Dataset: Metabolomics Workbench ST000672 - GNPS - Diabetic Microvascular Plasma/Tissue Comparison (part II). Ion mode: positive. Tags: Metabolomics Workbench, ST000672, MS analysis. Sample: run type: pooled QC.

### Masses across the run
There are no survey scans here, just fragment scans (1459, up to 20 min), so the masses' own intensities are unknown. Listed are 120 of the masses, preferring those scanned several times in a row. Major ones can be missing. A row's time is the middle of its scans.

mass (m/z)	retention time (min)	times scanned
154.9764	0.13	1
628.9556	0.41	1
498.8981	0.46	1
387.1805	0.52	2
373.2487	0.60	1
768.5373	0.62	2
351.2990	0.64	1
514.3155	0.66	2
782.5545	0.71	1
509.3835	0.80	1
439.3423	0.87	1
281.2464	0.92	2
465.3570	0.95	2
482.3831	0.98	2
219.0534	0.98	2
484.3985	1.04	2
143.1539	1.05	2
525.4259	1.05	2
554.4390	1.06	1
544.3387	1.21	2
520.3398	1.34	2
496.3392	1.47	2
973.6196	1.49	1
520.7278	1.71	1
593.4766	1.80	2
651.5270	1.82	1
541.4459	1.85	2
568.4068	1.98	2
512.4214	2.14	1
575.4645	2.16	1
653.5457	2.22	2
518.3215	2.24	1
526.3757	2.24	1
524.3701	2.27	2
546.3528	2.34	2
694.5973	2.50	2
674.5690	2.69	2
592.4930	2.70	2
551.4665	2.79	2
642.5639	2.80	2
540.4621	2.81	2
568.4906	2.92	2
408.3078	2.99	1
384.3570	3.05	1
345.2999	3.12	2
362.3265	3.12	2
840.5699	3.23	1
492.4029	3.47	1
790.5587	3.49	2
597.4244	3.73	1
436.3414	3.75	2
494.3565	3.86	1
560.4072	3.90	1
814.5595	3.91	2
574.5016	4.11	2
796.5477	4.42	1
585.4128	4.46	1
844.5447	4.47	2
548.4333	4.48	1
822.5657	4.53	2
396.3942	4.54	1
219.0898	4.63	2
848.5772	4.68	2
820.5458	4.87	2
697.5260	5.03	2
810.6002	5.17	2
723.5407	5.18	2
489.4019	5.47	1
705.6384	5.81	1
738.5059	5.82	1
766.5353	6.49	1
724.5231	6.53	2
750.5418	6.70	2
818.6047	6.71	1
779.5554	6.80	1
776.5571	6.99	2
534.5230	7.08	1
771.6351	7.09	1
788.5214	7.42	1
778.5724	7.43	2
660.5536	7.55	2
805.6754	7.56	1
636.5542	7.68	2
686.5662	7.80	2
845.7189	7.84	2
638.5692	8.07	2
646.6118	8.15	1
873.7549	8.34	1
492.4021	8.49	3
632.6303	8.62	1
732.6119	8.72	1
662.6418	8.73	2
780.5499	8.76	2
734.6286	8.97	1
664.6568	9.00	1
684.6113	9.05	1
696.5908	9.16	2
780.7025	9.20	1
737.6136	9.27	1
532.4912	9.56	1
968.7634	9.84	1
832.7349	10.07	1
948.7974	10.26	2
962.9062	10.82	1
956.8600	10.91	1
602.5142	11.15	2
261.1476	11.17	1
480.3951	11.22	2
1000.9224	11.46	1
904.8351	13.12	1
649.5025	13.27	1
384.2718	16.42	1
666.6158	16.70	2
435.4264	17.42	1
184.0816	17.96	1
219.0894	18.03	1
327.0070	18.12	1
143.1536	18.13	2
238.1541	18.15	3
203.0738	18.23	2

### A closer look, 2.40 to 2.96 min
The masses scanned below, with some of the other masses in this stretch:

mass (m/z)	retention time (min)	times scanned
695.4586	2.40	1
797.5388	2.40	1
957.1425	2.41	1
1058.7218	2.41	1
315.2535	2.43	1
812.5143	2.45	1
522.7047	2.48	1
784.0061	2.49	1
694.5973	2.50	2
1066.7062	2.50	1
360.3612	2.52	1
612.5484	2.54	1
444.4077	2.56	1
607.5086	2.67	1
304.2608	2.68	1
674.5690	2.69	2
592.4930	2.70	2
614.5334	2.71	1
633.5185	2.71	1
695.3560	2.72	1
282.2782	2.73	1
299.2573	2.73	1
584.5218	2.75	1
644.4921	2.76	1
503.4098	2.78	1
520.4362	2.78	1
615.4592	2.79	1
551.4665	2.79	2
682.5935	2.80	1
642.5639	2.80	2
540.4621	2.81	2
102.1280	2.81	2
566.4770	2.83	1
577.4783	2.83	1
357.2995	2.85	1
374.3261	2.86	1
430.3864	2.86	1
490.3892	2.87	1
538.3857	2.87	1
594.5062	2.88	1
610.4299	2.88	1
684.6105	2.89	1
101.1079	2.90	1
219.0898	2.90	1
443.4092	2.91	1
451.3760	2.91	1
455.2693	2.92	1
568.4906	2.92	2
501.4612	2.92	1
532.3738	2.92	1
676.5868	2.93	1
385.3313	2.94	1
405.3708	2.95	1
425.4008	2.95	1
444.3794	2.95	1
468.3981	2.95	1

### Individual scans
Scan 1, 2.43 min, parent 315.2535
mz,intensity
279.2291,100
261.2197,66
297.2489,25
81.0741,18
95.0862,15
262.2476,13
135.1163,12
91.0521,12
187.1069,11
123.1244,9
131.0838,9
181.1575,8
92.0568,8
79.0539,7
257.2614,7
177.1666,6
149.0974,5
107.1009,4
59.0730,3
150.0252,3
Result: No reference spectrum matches. No formula scored well. Low-mass fragments fit 95.0862 C7H11+, 79.0539 C6H7+.

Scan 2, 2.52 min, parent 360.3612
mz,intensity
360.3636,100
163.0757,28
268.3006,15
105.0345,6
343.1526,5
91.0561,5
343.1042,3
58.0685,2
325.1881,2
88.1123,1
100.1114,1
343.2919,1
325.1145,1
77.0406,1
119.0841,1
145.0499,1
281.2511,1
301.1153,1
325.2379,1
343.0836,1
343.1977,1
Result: Composition C25H46N+; not identified further.

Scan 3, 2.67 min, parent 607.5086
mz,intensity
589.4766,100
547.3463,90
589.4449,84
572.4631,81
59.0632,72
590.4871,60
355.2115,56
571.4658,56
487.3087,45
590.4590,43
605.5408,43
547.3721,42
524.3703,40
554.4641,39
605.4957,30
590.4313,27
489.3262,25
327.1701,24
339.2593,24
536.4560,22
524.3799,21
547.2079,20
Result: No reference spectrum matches. No formula scored well. Losses from the precursor: NH3 to 590.4871.

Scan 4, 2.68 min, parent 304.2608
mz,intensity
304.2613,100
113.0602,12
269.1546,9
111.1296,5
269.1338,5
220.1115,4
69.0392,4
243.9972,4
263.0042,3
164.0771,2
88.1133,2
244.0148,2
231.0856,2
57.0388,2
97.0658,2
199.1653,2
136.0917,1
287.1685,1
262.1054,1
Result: Composition C18H35NNaO+; not identified further. Another ion of the same compound would help confirm this.

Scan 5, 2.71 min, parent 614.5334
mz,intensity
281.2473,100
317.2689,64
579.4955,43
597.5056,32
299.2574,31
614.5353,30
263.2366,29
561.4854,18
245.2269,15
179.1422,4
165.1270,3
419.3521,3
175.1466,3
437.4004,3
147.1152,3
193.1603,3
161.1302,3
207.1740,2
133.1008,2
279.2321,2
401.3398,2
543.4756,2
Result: Ion C36H72NO6+, likely [M+NH4]+ of C36H68O6; structure open.
Peaks: 245.2269 C18H29+; 263.2366 C18H31O+; 281.2473 C18H33O2+; 299.2574 C18H35O3+; 317.2689 C18H37O4+; 561.4854 C36H65O4+; 614.5353 precursor

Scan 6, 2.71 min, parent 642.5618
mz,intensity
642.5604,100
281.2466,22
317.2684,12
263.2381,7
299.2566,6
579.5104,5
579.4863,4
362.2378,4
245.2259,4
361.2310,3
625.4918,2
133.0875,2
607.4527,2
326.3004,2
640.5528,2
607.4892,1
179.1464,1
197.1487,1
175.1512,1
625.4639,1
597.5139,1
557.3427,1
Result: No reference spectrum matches. Tentative formulas, best first: C38H76NO6+ 0.17.

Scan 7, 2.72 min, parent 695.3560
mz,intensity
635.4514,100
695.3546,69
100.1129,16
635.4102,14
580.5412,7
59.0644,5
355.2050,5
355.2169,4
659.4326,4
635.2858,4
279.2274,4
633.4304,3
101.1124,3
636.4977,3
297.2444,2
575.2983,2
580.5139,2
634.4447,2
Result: Best ion formula, uncertain: C35H57N2O8P2+. Another ion of the same compound would help confirm this.

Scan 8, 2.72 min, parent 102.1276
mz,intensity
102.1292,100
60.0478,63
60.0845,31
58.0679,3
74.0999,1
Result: Best ion formula, uncertain: C6H16N+.

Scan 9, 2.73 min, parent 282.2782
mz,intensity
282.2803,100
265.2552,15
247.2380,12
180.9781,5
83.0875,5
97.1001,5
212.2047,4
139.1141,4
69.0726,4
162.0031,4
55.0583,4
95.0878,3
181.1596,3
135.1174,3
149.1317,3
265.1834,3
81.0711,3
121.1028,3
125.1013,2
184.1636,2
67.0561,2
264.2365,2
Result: Composition C18H36NO+; not identified further.

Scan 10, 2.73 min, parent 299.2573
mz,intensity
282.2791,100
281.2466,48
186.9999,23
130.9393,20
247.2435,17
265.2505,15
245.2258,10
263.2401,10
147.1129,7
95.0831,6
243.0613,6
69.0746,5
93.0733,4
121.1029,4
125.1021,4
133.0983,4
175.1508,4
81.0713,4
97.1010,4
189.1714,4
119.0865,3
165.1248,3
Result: Best ion formula, uncertain: C18H35O3+. Some main peaks are unassigned, so the spectrum may be mixed.

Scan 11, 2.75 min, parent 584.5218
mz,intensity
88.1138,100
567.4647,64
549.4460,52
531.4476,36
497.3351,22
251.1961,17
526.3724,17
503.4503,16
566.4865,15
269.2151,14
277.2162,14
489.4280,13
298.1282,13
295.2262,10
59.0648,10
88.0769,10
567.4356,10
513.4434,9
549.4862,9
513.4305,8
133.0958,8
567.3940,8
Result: Best ion formula, uncertain: C35H70NO5+.

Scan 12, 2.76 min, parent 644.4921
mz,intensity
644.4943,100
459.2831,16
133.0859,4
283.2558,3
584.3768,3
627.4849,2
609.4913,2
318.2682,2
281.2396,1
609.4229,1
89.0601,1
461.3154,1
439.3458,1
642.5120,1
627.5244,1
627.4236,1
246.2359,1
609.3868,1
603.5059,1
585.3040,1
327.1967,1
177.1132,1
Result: Ion C32H70NO11+, likely [M+NH4]+ of C32H66O11; structure open.
Peaks: 89.0601 C4H9O2+; 133.0859 C6H13O3+; 177.1132 C8H17O4+; 327.1967 C21H27O3+; 459.2831 C20H43O11+; 644.4943 precursor
Candidates for C32H66O11 [M+NH4]+, with the chance of each: CCCCCCCCCCCCOCCOCCOCCOCCOCCOCCOCCOCCOCCOCCO, p=0.28; CC(C)CC(C)CC(CC(C)C)OCCOCCOCCOCCOCCOCCOCCOCCOCCOCCO, p=0.04; something else, p=0.68

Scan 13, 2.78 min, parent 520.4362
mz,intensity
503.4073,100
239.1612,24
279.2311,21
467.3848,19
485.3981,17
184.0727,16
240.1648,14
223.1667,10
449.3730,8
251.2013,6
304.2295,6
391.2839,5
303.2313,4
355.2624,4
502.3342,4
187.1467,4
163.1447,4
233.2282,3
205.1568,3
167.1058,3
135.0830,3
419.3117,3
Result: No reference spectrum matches. Tentative formulas, best first: C32H58NO4+ 0.70. If right, neutral C32H54O4, [M+NH4]+. Assuming C32H58NO4+: fragment formulas: 503.4073 C32H55O4+, 485.3981 C32H53O3+, 391.2839 C24H39O4+, 303.2313 C20H31O2+, 279.2311 C18H31O2+, 251.2013 C16H27O2+.

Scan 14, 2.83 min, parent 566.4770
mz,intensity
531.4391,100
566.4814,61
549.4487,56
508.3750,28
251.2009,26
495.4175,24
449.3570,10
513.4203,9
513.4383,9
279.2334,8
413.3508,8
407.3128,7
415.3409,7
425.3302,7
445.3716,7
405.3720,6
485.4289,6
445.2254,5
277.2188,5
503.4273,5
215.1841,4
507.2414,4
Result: Best ion formula, uncertain: C34H64NO5+.
Peaks: 251.2009 C16H27O2+; 279.2334 C18H31O2+; 405.3720 C27H49O2+; 415.3409 C24H47O5+; 495.4175 C34H55O2+; 531.4391 C34H59O4+; 566.4814 precursor

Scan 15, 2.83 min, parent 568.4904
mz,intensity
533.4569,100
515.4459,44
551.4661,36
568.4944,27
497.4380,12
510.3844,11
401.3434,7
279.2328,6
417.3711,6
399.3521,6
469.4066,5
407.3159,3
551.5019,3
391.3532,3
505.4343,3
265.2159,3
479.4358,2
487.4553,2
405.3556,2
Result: Best ion formula, uncertain: C34H66NO5+.
Peaks: 279.2328 C18H31O2+; 469.4066 C32H53O2+; 497.4380 C34H57O2+; 515.4459 C34H59O3+; 533.4569 C34H61O4+; 551.4661 C34H63O5+; 568.4944 precursor

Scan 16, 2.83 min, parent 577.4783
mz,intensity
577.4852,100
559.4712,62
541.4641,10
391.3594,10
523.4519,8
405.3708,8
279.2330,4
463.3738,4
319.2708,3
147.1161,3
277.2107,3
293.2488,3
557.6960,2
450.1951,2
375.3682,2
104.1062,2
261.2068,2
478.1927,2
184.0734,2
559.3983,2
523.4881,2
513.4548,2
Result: Best ion formula, uncertain: C36H65O5+.
Peaks: 147.1161 C11H15+; 279.2330 C18H31O2+; 293.2488 C19H33O2+; 391.3594 C26H47O2+; 523.4519 C36H59O2+; 541.4641 C36H61O3+; 559.4712 C36H63O4+; 577.4852 precursor

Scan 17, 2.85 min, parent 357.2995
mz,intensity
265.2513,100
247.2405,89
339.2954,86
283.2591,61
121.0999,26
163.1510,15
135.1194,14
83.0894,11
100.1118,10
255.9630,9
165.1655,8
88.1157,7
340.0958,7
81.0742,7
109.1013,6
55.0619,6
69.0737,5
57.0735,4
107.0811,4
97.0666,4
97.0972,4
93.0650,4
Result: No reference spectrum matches. No formula scored well. Low-mass fragments fit 109.1013 C8H13+, 100.1118 C6H14N+.

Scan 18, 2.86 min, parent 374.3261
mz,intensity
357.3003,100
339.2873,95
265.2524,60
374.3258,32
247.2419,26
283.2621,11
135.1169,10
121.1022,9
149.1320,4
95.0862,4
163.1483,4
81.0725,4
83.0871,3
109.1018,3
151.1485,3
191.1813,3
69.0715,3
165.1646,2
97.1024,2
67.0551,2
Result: Lipid MG 18:1 (C21H40O4, [M+NH4]+); chains and positions are not fixed.
Peaks: 95.0862 C7H11+; 121.1022 C9H13+; 135.1169 C10H15+; 149.1320 C11H17+; 163.1483 C12H19+; 247.2419 C18H31+; 265.2524 C18H33O+; 283.2621 C18H35O2+; 357.3003 C21H41O4+; 374.3258 precursor

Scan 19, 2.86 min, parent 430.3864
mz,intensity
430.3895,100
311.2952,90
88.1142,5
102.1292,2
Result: Best ion formula, uncertain: C25H52NO4+. This scan alone may not settle the call.
Peaks: 311.2952 C20H39O2+; 430.3895 precursor

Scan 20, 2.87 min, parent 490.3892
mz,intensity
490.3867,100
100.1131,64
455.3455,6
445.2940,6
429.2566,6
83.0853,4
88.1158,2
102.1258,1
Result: Best ion formula, uncertain: C30H52NO4+. Likely class: Steroids and steroid derivatives.
Peaks: 83.0853 C6H11+; 100.1131 C6H14N+; 490.3867 precursor

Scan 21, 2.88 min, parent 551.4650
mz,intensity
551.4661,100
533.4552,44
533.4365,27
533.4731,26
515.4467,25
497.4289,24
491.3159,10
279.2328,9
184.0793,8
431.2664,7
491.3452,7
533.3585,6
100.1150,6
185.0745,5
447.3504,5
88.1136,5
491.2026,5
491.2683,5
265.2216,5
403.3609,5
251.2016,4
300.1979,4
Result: Best ion formula, uncertain: C34H63O5+.

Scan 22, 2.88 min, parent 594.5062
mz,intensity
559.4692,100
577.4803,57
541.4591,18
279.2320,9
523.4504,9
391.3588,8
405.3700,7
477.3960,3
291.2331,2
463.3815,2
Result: Ion C36H68NO5+, likely [M+NH4]+ of C36H64O5; structure open.

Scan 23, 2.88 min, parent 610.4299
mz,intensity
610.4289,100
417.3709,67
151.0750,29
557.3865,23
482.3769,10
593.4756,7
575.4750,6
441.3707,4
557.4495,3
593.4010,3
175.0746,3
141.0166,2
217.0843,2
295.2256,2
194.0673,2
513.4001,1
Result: Ion C34H60NO8+, likely [M+NH4]+ of C34H56O8; structure open. Likely class: Prenol lipids.
Peaks: 151.0750 C9H11O2+; 175.0746 C11H11O2+; 417.3709 C28H49O2+; 482.3769 C32H50O3+•; 557.3865 C34H53O6+; 610.4289 precursor
Candidates for C34H56O8 [M+NH4]+, with the chance of each: Cc1c(OC2OC(C(=O)O)C(O)C(O)C2O)cc2c(c1C)OC(C)(CCCC(C)CCCC(C)CCCC(C)C)CC2 (in silico), p=0.19; something else, p=0.81

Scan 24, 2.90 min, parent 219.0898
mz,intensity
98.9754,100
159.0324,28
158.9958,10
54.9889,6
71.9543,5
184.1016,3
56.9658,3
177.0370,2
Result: Reads as metal adduct ion.

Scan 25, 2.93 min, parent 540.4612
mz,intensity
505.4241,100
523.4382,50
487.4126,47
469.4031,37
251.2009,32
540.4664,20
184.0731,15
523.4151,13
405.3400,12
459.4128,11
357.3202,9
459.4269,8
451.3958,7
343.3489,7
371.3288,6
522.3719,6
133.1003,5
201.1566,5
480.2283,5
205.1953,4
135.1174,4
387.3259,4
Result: Best ion formula, uncertain: C32H62NO5+.
Peaks: 135.1174 C10H15+; 205.1953 C15H25+; 251.2009 C16H27O2+; 451.3958 C32H51O+; 469.4031 C32H53O2+; 487.4126 C32H55O3+; 505.4241 C32H57O4+; 523.4382 C32H59O5+; 540.4664 precursor

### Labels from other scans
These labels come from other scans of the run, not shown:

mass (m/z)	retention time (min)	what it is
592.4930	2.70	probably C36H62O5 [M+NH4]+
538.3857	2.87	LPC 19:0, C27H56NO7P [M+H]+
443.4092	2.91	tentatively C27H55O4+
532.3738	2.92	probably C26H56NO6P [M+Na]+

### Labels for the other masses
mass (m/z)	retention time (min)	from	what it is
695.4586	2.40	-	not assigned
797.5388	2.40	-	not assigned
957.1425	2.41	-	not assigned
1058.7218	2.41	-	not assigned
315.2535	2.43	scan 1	not assigned
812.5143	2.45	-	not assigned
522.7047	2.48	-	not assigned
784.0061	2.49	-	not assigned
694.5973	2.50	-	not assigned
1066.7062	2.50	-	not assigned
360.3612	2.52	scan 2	probably C25H46N+
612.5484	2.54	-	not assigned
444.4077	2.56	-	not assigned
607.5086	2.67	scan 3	not assigned
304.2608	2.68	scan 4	probably C18H35NNaO+
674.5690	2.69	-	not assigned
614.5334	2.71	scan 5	probably C36H68O6 [M+NH4]+
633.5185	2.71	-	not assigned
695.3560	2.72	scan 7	tentatively C35H57N2O8P2+
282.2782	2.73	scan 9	probably C18H36NO+
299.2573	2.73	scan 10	tentatively C18H35O3+ (the spectrum may be mixed)
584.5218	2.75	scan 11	tentatively C35H70NO5+
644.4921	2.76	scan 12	probably C32H66O11 [M+NH4]+
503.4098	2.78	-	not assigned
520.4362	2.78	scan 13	not assigned
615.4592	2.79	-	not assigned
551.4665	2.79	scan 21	tentatively C34H63O5+
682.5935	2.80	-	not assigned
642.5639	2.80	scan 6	not assigned
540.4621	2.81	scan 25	tentatively C32H62NO5+
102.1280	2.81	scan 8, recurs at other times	tentatively C6H16N+ (perhaps background, or a peak's tail)
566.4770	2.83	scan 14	tentatively C34H64NO5+
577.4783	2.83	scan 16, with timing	probably [M+H]+ of the molecule that gives 594.5062 (C36H64O5)
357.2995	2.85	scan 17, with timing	probably [M+H]+ of the molecule that gives 374.3261 (MG 18:1)
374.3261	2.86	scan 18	MG 18:1, C21H40O4 [M+NH4]+
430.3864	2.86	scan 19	tentatively C25H52NO4+
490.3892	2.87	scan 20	tentatively C30H52NO4+
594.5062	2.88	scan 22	probably C36H64O5 [M+NH4]+
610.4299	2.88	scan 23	probably C34H56O8 [M+NH4]+
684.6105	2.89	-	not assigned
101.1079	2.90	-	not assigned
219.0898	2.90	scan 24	probably a metal adduct ion
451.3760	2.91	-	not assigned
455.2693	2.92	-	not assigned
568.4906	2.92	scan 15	tentatively C34H66NO5+
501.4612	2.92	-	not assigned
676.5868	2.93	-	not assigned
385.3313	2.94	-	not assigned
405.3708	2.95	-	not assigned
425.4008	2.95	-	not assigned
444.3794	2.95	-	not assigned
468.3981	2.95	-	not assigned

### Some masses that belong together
- At 2.86 min, 2 masses probably come from one molecule, MG 18:1 (C21H40O4): 374.3261 [M+NH4]+ and 357.2995 [M+H]+.
- At 2.88 min, 2 masses probably come from one molecule, C36H64O5: 594.5062 [M+NH4]+ and 577.4783 [M+H]+.